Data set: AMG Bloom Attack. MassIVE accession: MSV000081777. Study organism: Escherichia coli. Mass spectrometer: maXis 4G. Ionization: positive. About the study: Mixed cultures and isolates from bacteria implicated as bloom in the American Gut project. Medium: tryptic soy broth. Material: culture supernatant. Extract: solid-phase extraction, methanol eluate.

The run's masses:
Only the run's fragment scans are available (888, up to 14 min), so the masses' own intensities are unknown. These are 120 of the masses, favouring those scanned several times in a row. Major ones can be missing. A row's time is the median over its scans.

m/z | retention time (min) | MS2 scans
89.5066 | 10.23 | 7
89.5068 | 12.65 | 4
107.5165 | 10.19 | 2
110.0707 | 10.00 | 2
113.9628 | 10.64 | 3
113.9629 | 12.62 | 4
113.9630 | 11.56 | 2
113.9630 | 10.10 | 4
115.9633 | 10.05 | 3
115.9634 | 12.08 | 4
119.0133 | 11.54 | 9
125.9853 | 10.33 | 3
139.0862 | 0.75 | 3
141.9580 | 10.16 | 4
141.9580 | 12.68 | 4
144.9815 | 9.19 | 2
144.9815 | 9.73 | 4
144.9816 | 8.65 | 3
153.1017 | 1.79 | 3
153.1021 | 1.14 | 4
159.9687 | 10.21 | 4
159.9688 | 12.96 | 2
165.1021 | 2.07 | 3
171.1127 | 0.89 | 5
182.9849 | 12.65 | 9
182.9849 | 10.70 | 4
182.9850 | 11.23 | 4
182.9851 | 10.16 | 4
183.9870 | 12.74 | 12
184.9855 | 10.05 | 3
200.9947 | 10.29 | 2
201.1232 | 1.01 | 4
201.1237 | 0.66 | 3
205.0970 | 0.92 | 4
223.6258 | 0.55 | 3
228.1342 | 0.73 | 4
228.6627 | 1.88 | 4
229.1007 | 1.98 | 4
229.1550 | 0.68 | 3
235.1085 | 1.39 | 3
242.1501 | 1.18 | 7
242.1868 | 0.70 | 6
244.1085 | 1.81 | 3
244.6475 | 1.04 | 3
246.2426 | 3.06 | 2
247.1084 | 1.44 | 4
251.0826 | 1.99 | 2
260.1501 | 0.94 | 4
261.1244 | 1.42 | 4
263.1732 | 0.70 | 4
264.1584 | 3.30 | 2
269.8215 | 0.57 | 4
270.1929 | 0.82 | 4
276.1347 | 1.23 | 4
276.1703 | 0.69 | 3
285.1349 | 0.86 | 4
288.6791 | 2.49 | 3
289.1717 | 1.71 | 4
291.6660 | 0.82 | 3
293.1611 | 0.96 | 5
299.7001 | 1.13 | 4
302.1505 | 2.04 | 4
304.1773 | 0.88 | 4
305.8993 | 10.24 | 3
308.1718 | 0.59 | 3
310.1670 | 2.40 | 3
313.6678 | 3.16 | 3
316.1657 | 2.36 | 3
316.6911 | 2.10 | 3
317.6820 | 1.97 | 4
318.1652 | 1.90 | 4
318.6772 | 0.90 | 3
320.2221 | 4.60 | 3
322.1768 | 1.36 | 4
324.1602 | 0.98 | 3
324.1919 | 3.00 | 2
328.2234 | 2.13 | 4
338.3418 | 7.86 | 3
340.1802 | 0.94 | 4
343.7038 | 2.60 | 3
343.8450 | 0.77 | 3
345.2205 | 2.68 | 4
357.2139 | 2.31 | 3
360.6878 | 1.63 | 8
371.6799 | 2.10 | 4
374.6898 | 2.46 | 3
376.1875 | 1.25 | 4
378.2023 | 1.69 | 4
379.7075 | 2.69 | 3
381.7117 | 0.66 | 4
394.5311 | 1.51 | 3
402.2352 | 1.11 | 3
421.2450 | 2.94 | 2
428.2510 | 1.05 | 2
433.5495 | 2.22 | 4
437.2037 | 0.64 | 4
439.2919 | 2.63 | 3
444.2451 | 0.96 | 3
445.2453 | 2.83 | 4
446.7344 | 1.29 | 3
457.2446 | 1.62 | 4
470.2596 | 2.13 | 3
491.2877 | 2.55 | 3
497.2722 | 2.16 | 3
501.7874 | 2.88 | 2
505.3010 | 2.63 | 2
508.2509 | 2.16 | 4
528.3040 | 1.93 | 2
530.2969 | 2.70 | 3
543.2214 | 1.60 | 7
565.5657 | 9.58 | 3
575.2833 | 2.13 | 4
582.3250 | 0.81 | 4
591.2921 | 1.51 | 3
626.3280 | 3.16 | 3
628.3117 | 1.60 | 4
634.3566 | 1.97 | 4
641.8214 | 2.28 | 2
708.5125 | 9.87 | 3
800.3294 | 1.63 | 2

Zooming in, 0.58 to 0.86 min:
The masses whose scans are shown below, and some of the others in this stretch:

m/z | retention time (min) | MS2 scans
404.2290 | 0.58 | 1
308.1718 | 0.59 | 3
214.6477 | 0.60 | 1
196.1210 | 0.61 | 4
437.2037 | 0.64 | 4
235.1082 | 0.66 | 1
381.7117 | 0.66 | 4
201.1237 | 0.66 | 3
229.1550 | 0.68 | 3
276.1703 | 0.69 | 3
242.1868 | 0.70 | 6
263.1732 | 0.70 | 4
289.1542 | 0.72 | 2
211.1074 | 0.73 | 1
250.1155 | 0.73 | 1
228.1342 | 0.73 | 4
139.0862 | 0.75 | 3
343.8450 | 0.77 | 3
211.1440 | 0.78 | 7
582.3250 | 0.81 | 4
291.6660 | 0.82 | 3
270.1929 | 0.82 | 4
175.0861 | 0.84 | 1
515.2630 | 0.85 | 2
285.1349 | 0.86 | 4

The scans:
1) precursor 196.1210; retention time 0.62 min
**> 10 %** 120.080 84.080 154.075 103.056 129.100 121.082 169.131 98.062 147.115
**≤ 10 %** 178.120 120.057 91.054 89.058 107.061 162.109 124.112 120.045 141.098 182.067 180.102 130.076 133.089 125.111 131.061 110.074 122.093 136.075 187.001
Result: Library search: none. Formula: undetermined. Precursor loses C3H6 to 154.075.

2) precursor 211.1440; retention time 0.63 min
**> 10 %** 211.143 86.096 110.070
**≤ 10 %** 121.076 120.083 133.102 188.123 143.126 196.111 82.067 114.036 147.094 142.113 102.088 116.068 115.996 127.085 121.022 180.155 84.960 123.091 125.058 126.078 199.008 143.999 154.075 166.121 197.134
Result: Tentative composition C11H19N2O2+.

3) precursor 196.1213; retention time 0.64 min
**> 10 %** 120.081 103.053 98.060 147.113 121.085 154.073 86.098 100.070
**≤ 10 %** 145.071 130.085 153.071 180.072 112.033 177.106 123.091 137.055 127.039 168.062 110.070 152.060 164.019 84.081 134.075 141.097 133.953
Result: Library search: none. Formula: undetermined. Precursor loses C3H6 to 154.073.

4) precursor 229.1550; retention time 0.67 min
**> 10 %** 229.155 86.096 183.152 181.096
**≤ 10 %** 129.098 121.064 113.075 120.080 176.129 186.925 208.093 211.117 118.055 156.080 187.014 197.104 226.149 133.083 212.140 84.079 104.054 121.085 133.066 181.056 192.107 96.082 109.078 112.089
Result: The ion is C11H21N2O3+. A better scan would help confirm this.

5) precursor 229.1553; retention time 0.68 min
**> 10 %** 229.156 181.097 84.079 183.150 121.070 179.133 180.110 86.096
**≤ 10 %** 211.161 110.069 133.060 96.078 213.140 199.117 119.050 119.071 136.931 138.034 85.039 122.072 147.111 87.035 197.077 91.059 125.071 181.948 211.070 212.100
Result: Tentative composition C11H21N2O3+. A better scan would help confirm this.

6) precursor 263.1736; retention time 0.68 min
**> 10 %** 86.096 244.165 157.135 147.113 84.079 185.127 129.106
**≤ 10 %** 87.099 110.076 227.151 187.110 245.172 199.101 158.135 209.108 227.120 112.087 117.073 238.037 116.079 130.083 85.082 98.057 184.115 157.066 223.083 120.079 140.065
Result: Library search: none. Formula: undetermined. Precursor loses C6H6 to 185.127. By mass alone: 157.135 C8H17N2O+, 86.096 C5H12N+, 84.079 C5H10N+.

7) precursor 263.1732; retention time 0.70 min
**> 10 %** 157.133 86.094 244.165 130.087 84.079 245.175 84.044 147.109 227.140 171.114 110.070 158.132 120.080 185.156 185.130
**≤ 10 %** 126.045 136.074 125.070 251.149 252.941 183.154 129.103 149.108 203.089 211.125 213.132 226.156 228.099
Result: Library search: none. Formula: undetermined. By mass alone: 130.087 C6H12NO2+, 129.103 C6H13N2O+.

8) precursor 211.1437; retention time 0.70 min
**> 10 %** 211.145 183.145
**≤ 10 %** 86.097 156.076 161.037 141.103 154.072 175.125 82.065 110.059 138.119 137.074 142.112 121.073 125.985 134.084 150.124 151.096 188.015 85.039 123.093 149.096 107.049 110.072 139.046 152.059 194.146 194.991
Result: Tentative composition C11H19N2O2+. A better scan would help confirm this.

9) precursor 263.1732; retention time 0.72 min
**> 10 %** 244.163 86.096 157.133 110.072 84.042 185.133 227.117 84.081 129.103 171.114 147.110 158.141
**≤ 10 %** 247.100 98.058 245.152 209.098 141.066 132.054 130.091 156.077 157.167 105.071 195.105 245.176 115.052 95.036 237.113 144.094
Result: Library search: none. Formula: undetermined. By mass alone: 129.103 C6H13N2O+, 86.096 C5H12N+, 84.081 C5H10N+.

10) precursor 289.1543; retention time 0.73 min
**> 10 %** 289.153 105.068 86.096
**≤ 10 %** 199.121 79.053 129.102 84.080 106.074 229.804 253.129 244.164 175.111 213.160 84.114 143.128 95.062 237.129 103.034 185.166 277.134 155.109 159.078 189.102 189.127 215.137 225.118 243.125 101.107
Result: Tentative composition C16H21N2O3+. (p = 0.59).
Annotated peaks:
  289.153 precursor
  199.121 C13H15N2+ (C3H6O3 lost)
  175.111 C12H15O+
  129.102 C6H13N2O+
  105.068 C8H9+
  86.096 C5H12N+
  84.080 C5H10N+
  79.053 C6H7+

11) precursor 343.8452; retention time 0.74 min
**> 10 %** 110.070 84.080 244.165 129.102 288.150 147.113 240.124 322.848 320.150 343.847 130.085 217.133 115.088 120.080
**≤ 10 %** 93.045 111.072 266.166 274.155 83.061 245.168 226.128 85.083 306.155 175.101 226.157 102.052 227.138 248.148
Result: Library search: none. Formula: undetermined. By mass alone: 115.088 C5H11N2O+, 84.080 C5H10N+, 83.061 C4H7N2+.

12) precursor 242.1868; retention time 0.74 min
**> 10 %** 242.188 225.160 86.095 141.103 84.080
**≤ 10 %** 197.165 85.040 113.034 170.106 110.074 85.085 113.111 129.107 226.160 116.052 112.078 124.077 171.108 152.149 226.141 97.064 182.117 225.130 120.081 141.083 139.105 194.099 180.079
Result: C12H24N3O2+; most likely C12H23N3O2 as [M+H]+. No structure assigned. A better scan would help confirm this. (p = 0.81).
Annotated peaks:
  242.188 precursor
  225.160 C12H21N2O2+ (NH3 lost)
  197.165 C11H21N2O+ (CH3NO lost)
  182.117 C10H16NO2+ (C2H8N2 lost)
  141.103 C7H13N2O+
  124.077 C7H10NO+
  120.081 C8H10N+
  113.034 C4H5N2O2+
  97.064 C6H9O+
  86.095 C5H12N+
  85.040 C3H5N2O+
  84.080 C5H10N+

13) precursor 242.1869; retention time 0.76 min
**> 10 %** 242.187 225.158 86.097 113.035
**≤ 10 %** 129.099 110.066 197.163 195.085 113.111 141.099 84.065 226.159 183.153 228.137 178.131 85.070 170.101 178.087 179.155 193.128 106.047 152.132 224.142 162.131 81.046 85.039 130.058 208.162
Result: Tentative composition C12H24N3O2+. A better scan would help confirm this. (p = 0.83).
Annotated peaks:
  242.187 precursor
  225.158 C12H21N2O2+ (NH3 lost)
  197.163 C11H21N2O+ (CH3NO lost)
  179.155 C11H19N2+ (CH5NO2 lost)
  113.035 C4H5N2O2+
  86.097 C5H12N+
  85.039 C3H5N2O+
  81.046 C4H5N2+
Candidates, with the chance of each:
  H-Lys-Leu-OH, CC(C)CC(NC(=O)C(N)CCCCN)C(=O)O as [M+H-H2O]+, p=0.22
  3-(4-aminobutyl)-6-(2-methylpropyl)piperazine-2,5-dione, CC(C)CC1NC(=O)C(CCCCN)NC1=O as [M+H]+, p=0.03
  none of these, p=0.75

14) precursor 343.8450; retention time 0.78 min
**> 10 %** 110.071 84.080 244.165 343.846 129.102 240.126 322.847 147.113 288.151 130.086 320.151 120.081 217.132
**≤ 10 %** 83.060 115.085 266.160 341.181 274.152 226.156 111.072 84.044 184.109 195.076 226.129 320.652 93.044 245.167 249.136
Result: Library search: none. Formula: undetermined. By mass alone: 120.081 C8H10N+, 115.085 C5H11N2O+, 84.080 C5H10N+, 83.060 C4H7N2+.

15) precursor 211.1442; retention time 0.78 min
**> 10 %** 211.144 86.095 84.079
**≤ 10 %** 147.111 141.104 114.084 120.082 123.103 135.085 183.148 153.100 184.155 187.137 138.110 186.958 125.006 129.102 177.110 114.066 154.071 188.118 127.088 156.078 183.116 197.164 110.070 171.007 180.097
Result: Tentative composition C11H19N2O2+.

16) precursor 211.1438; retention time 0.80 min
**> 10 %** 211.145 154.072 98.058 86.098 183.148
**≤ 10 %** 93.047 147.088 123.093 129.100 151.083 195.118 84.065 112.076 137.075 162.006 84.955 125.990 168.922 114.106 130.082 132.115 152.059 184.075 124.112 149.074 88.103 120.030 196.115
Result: Tentative composition C11H19N2O2+.

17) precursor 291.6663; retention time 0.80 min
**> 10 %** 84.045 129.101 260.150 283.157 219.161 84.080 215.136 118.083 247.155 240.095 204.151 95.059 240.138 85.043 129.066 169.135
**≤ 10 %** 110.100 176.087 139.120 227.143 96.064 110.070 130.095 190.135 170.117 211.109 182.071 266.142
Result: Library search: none. Formula: undetermined. By mass alone: 84.080 C5H10N+, 84.045 C4H6NO+.

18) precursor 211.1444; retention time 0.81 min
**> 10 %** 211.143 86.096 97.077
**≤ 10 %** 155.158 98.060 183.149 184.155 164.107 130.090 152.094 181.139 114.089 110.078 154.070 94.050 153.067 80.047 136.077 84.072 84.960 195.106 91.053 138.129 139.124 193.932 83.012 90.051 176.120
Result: [M+H]+ of C11H18N2O2; a weak lead is Cyclo(proline-leucine), CC(C)CC1NC(=O)C2CCCN2C1=O or something close to it. (p = 0.56). Class: Carboxylic acids and derivatives.
Annotated peaks:
  211.143 precursor
  183.149 C10H19N2O+ (CO lost)
  164.107 C10H14NO+ (CH5NO lost)
  153.067 C7H9N2O2+ (C4H10 lost)
  139.124 C8H15N2+ (C3H4O2 lost)
  114.089 C6H12NO+ (C5H7NO lost)
  98.060 C5H8NO+
  97.077 C5H9N2+
  91.053 C7H7+
  86.096 C5H12N+
  83.012 C4H3O2+

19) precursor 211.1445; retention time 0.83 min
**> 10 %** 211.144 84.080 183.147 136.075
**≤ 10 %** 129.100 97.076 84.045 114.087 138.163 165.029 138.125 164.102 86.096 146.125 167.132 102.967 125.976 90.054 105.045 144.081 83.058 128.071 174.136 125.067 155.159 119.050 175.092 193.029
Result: Tentative composition C11H19N2O2+. (p = 0.72).
Annotated peaks:
  211.144 precursor
  144.081 C10H10N+
  136.075 C8H10NO+ (C3H9NO lost)
  129.100 C6H13N2O+ (C5H6O lost)
  128.071 C6H10NO2+ (C5H9N lost)
  119.050 C8H7O+
  105.045 C6H5N2+
  97.076 C5H9N2+
  90.054 C3H8NO2+
  86.096 C5H12N+
  84.080 C5H10N+
  84.045 C4H6NO+

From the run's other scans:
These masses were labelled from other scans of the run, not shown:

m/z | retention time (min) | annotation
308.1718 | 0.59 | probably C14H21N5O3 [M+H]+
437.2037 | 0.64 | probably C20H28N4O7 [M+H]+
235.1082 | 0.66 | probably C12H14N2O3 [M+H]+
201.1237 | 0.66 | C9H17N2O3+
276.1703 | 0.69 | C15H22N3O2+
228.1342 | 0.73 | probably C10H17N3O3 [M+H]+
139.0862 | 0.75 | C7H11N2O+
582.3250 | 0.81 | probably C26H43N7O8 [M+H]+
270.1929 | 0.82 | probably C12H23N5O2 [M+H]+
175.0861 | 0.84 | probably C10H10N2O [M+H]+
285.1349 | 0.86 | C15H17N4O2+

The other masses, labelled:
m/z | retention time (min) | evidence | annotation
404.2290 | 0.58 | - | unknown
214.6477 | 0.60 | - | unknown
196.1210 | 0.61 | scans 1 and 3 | unknown
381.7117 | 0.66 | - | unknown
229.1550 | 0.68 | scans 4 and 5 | probably C11H21N2O3+
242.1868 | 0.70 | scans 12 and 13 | probably C12H23N3O2 [M+H]+
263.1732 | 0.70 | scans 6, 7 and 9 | unknown
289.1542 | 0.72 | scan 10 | tentatively C16H21N2O3+
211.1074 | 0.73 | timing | probably [M+H-NH3]+ of the molecule that gives 228.1342 (C10H17N3O3)
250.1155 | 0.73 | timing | probably [M+Na]+ of the molecule that gives 228.1342 (C10H17N3O3)
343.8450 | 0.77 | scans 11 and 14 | unknown
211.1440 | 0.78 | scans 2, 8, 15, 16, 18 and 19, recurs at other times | tentatively Cyclo(proline-leucine) or an isomer, C11H18N2O2 [M+H]+ (perhaps background, or a peak's tail)
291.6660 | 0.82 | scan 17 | unknown
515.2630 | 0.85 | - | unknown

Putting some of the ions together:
- At 0.73 min, 3 masses probably come from one molecule, C10H17N3O3: 228.1342 [M+H]+, 250.1155 [M+Na]+ and 211.1074 [M+H-NH3]+.